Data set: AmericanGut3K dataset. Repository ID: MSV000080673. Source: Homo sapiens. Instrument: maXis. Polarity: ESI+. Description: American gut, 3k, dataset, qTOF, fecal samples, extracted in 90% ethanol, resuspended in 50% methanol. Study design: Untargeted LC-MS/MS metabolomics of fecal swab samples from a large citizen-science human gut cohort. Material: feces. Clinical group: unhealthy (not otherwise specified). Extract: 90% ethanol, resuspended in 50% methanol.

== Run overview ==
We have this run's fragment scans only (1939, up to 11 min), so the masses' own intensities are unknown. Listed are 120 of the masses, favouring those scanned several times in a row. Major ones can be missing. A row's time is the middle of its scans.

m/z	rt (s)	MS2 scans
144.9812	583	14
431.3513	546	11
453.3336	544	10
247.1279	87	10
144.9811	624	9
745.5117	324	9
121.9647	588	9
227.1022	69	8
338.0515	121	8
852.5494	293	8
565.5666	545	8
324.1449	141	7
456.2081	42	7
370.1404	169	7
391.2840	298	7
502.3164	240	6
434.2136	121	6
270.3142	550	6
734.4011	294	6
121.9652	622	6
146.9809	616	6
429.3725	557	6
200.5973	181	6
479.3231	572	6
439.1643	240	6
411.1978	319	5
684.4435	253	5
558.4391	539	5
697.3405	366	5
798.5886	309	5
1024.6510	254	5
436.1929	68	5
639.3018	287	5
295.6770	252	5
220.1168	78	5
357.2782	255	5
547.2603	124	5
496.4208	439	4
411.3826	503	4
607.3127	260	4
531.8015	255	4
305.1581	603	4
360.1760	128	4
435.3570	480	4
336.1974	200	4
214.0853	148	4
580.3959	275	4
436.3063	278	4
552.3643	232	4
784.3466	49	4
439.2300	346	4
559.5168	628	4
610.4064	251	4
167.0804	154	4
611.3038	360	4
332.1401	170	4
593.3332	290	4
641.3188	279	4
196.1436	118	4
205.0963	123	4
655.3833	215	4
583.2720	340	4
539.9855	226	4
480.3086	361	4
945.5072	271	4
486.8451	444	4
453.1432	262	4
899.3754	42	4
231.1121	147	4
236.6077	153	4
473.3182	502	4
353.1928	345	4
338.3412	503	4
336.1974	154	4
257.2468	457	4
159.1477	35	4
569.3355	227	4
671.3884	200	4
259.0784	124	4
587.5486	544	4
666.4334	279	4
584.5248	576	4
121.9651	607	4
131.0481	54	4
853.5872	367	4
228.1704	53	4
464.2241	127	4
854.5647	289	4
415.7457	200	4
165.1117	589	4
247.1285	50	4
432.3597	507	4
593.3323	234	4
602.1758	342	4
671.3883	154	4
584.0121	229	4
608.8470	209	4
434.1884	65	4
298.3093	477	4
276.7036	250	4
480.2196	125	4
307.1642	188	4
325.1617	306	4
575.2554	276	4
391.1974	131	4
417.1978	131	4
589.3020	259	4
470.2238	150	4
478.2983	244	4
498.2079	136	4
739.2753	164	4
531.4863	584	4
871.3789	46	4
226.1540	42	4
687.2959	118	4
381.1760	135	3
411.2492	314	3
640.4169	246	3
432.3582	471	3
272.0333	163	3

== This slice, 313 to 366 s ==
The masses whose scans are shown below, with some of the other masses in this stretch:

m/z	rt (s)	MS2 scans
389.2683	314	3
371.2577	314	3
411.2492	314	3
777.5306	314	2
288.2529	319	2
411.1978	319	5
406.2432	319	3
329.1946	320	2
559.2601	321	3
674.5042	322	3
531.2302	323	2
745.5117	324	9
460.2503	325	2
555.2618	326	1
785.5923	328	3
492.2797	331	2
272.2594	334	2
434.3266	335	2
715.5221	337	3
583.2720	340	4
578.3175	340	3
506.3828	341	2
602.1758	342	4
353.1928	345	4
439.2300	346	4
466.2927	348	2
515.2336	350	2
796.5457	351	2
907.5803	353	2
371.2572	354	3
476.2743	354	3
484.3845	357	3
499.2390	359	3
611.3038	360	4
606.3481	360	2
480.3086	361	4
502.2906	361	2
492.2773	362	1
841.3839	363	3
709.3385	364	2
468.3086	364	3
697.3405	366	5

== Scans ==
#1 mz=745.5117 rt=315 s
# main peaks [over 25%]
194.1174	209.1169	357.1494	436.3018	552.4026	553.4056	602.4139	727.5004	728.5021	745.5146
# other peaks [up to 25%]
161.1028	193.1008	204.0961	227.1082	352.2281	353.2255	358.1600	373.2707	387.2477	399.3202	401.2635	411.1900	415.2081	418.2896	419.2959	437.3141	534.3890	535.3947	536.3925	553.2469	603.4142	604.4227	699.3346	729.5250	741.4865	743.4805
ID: Losses from the precursor: H2O to 727.5004. Tentative formulas, best first: C46H69N2O6+ 0.10.

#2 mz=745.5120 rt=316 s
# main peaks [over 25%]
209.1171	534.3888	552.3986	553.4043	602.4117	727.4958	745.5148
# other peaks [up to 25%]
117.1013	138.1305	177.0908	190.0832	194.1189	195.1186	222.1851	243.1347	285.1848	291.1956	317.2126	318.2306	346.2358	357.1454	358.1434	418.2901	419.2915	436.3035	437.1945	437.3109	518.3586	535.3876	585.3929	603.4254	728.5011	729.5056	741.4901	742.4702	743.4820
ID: Losses from the precursor: H2O to 727.4958. By mass alone: 117.1013 C5H13N2O+.

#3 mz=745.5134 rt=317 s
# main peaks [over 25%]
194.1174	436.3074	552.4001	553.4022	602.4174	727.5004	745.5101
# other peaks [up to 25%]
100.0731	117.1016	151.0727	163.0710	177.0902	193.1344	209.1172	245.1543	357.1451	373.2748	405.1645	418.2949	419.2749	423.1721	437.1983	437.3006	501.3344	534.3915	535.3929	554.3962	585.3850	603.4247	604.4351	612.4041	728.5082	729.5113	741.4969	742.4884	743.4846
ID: Losses from the precursor: H2O to 727.5004. Tentative formulas, best first: C46H69N2O6+ 0.51. If right, neutral C46H68N2O6, [M+H]+. If C46H69N2O6+: assigned product ions: 727.5004 C46H67N2O5+, 612.4041 C40H54NO4+, 604.4351 C39H58NO4+, 602.4174 C39H56NO4+, 585.3850 C34H53N2O6+, 554.3962 C38H52NO2+, 552.4001 C35H54NO4+, 534.3915 C35H52NO3+, 501.3344 C34H45O3+, 419.2749 C25H39O5+, 418.2949 C25H40NO4+, 245.1543 C16H21O2+, 209.1172 C12H17O3+, 194.1174 C11H16NO2+, 177.0902 C11H13O2+, 163.0710 C5H11N2O4+, 117.1016 C5H13N2O+.

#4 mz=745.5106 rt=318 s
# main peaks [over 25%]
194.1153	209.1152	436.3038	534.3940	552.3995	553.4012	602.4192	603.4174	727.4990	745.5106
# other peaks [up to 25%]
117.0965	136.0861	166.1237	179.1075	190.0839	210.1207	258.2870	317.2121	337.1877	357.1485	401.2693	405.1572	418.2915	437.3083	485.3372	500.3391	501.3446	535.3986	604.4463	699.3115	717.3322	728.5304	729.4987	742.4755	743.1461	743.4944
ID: Losses from the precursor: H2O to 727.4990. Tentative formulas, best first: C41H69N4O8+ 0.24.

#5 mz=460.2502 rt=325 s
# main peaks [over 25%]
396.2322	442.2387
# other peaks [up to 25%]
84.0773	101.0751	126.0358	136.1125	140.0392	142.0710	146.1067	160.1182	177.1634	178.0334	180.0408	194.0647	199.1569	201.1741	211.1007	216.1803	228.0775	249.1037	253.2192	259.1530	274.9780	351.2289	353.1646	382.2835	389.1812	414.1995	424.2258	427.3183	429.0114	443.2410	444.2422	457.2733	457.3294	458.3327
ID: Losses from the precursor: H2O to 442.2387, CH2O2 + H2O to 396.2322. By mass alone: 136.1125 C9H14N+.

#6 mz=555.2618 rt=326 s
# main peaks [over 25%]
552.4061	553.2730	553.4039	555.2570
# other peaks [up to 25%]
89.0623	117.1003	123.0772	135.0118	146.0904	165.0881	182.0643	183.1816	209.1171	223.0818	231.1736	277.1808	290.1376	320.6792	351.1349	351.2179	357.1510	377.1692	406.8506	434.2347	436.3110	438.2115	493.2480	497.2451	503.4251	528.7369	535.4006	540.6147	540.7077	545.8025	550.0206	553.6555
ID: By mass alone: 146.0904 C5H12N3O2+, 117.1003 C5H13N2O+.

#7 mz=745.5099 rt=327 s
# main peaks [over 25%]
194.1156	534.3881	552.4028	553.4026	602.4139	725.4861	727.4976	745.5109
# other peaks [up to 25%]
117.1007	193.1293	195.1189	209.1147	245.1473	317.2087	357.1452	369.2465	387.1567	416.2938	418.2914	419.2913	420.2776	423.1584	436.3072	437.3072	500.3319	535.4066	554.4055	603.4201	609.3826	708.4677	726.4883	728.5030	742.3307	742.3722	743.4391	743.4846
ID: Losses from the precursor: H2O to 727.4976. By mass alone: 117.1007 C5H13N2O+. Tentative formulas, best first: C46H69N2O6+ 0.29; C41H69N4O8+ 0.20.

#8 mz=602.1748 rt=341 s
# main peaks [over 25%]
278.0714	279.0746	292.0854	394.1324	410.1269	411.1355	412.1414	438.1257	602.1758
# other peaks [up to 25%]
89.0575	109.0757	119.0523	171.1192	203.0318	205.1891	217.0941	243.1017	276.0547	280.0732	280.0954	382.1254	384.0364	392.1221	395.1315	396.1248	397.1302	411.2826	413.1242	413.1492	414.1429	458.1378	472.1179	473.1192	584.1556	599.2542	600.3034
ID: Losses from the precursor: C12H20O10 to 278.0714. By mass alone: 109.0757 C6H9N2+.

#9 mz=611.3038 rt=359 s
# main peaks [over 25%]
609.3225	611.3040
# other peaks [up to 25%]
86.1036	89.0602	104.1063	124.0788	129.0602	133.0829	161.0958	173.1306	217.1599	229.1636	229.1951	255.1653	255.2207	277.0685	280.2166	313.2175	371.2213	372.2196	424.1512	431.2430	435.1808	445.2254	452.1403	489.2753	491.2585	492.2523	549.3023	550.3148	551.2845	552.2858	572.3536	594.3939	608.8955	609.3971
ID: Ion formula probably C29H48NaO12+. A better scan would help confirm this.

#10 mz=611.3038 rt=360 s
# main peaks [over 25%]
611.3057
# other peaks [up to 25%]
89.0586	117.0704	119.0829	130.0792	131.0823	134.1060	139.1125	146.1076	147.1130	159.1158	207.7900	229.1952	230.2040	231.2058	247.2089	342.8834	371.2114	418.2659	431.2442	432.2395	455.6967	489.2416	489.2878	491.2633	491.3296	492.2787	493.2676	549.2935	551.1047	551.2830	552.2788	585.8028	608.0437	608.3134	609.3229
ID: Likely formula C29H48O12 ([M+Na]+, ion C29H48NaO12+). A better scan would help confirm this. Confidence 0.79.
Assigned peaks:
  m/z 89.0586 C4H9O2+
  m/z 117.0704 C9H9+
  m/z 159.1158 C12H15+
  m/z 229.1952 C17H25+
  m/z 431.2442 C18H39O11+
  m/z 489.2878 C21H45O12+
  m/z 491.2633 C27H39O8+
  m/z 611.3057 precursor

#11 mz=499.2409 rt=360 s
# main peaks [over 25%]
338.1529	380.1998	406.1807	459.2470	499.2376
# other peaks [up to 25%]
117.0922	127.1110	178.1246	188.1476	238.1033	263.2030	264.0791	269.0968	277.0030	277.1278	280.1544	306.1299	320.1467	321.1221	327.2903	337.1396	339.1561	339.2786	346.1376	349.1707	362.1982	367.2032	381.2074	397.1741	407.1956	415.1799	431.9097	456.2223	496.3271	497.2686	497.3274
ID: Ion formula probably C31H32FN2O3+. Confidence 0.64. Class: Pyrroles.
Chance of each structure for C31H31FN2O3 [M+H]+:
  CC(C)c1c(C(=O)Nc2ccccc2)c(-c2ccccc2)c(-c2ccc(F)cc2)n1CCC1OCCO1 0.39
  CC(C)c1c(C(=O)Nc2ccccc2)c(-c2ccccc2)c(-c2ccc(F)cc2)n1CCCCC(=O)O 0.16
  other 0.45
Assigned peaks:
  m/z 127.1110 C8H15O+
  m/z 238.1033 C16H13FN+
  m/z 306.1299 C20H17FNO+
  m/z 321.1221 C19H17N2O3+
  m/z 337.1396 C25H18F+
  m/z 397.1741 C27H25O3+
  m/z 499.2376 precursor

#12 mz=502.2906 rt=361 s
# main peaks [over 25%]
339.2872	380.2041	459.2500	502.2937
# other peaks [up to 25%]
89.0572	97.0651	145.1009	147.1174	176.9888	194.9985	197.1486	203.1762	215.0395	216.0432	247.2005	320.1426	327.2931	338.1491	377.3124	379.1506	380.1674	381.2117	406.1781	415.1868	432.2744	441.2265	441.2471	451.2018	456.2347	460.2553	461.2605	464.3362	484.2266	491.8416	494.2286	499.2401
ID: By mass alone: 145.1009 C11H13+, 97.0651 C6H9O+.

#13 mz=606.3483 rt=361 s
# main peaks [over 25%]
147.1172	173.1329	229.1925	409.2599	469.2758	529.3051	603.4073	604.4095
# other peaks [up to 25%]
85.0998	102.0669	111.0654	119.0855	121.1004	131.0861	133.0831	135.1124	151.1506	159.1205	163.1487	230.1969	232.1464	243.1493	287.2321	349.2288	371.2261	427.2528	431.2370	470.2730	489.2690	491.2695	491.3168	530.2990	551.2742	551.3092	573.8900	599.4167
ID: Appears at about the same time as scan 10, and together they fit one molecule, C29H48O12, as [M+Na]+ there and [M+NH4]+ here. So this ion is probably C29H52NO12+.
Assigned peaks:
  m/z 85.0998 C6H13+
  m/z 119.0855 C9H11+
  m/z 121.1004 C9H13+
  m/z 131.0861 C10H11+
  m/z 147.1172 C11H15+
  m/z 163.1487 C12H19+
  m/z 173.1329 C13H17+
  m/z 229.1925 C17H25+
  m/z 371.2261 C16H35O9+
  m/z 427.2528 C19H39O10+
  m/z 469.2758 C25H41O8+
  m/z 470.2730 C24H40NO8+
  m/z 489.2690 C24H41O10+
  m/z 491.3168 C25H47O9+

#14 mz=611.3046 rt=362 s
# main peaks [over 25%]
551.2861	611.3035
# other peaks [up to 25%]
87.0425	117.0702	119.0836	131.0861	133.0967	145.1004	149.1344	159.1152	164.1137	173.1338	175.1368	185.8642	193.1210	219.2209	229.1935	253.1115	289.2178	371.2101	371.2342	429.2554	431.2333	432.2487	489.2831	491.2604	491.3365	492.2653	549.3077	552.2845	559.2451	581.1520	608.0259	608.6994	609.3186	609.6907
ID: Ion formula probably C29H48NaO12+. A better scan would help confirm this. Confidence 0.79.
Assigned peaks:
  m/z 87.0425 C4H7O2+
  m/z 117.0702 C9H9+
  m/z 131.0861 C10H11+
  m/z 145.1004 C11H13+
  m/z 159.1152 C12H15+
  m/z 193.1210 C12H17O2+
  m/z 229.1935 C17H25+
  m/z 429.2554 C24H38NaO5+
  m/z 551.2861 C29H43O10+
  m/z 611.3035 precursor

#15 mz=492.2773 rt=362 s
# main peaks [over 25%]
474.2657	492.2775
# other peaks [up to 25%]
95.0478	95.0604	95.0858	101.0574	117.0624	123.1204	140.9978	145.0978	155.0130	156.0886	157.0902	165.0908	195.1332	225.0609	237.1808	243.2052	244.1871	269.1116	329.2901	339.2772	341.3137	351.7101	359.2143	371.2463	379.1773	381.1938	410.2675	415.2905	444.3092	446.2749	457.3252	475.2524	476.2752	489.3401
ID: Losses from the precursor: H2O to 474.2657. By mass alone: 95.0858 C7H11+, 95.0604 C5H7N2+.

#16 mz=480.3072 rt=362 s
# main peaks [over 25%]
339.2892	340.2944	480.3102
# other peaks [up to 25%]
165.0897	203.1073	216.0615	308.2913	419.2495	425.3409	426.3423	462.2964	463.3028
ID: Lipid: LPE 18:1 (C23H46NO7P, [M+H]+).
Assigned peaks:
  m/z 165.0897 C10H13O2+
  m/z 216.0615 C5H15NO6P+
  m/z 308.2913 C20H38NO+
  m/z 339.2892 C21H39O3+
  m/z 419.2495 C21H40O6P+ (loss of C2H7NO)
  m/z 462.2964 C23H45NO6P+ (loss of H2O)
  m/z 480.3102 precursor

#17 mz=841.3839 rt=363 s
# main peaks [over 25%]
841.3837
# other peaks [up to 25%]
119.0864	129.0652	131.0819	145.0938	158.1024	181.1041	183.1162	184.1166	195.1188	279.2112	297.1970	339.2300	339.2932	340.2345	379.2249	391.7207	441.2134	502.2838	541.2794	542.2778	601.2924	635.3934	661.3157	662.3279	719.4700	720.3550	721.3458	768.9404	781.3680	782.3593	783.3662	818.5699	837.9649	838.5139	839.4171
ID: Ion formula probably C41H54N8NaO10+. A better scan would help confirm this. Confidence 0.75.
Assigned peaks:
  m/z 129.0652 C5H9N2O2+
  m/z 158.1024 C5H12N5O+
  m/z 183.1162 C14H15+
  m/z 781.3680 C41H49N8O8+
  m/z 783.3662 C40H52N6NaO9+ (loss of CH2N2O)
  m/z 841.3837 precursor

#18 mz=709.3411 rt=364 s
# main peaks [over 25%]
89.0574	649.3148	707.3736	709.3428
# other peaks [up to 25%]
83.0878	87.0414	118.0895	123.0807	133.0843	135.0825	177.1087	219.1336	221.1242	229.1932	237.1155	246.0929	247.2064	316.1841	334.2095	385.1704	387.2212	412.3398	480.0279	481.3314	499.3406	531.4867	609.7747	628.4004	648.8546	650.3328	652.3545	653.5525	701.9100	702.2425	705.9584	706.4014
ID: Ion formula probably C34H54NaO14+. A better scan would help confirm this.

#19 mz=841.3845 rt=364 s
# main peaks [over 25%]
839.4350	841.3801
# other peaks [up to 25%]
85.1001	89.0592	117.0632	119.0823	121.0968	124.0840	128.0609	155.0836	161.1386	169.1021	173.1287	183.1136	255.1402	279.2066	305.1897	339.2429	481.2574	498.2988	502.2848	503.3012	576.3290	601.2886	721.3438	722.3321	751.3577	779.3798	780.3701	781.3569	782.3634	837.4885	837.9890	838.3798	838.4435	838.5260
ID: Ion formula probably C41H54N8NaO10+. A better scan would help confirm this. Confidence 0.72.
Assigned peaks:
  m/z 85.1001 C6H13+
  m/z 124.0840 C4H11N3Na+
  m/z 161.1386 C6H17N4O+
  m/z 779.3798 C40H52N8NaO7+ (loss of CH2O3)
  m/z 780.3701 C40H51N7NaO8+ (loss of CH3NO2)
  m/z 781.3569 C39H50N8NaO8+ (loss of C2H4O2)
  m/z 841.3801 precursor

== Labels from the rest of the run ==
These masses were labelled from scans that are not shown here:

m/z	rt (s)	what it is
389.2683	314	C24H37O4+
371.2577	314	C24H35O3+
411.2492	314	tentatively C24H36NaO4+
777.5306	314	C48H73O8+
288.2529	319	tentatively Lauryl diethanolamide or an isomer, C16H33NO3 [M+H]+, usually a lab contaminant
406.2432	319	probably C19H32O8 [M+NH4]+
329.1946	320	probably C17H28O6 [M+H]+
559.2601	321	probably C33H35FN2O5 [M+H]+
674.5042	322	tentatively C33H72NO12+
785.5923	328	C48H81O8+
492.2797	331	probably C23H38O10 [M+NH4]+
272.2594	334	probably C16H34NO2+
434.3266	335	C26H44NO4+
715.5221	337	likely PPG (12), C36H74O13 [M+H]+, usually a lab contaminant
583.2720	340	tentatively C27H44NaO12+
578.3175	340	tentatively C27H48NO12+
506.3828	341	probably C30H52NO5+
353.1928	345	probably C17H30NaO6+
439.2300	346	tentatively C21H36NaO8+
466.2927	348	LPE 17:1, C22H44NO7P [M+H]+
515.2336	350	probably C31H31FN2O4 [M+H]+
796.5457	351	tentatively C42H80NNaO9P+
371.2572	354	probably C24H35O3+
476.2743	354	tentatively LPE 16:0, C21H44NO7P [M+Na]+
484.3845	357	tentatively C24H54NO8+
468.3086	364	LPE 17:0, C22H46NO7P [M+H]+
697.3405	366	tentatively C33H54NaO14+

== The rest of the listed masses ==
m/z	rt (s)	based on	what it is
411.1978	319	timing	probably [M+Na]+ of the molecule that gives 406.2432 (C19H32O8)
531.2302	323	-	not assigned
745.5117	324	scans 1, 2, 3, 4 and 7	not assigned
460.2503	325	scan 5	not assigned
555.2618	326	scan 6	not assigned
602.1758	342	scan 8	not assigned
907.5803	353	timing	probably [2M+H]+ of the molecule that gives 476.2743 (tentatively LPE 16:0)
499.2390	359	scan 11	tentatively C31H32FN2O3+
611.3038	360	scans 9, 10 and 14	probably C29H48O12 [M+Na]+
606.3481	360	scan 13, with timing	probably [M+NH4]+ of the molecule that gives 611.3038 (C29H48O12)
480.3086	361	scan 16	LPE 18:1, C23H46NO7P [M+H]+
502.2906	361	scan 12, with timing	probably [M+Na]+ of the molecule that gives 480.3086 (LPE 18:1)
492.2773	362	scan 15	not assigned
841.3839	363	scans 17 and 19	tentatively C41H54N8NaO10+
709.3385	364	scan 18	tentatively C34H54NaO14+

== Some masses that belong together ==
- At 319 s, 2 masses probably come from one molecule, C19H32O8: 406.2432 [M+NH4]+ and 411.1978 [M+Na]+.
- At 354 s, 2 masses probably come from one molecule, tentatively LPE 16:0 (C21H44NO7P): 476.2743 [M+Na]+ and 907.5803 [2M+H]+.
- At 360 s, 2 masses probably come from one molecule, C29H48O12: 611.3038 [M+Na]+ and 606.3481 [M+NH4]+.
- At 361 s, 2 masses probably come from one molecule, LPE 18:1 (C23H46NO7P): 480.3086 [M+H]+ and 502.2906 [M+Na]+.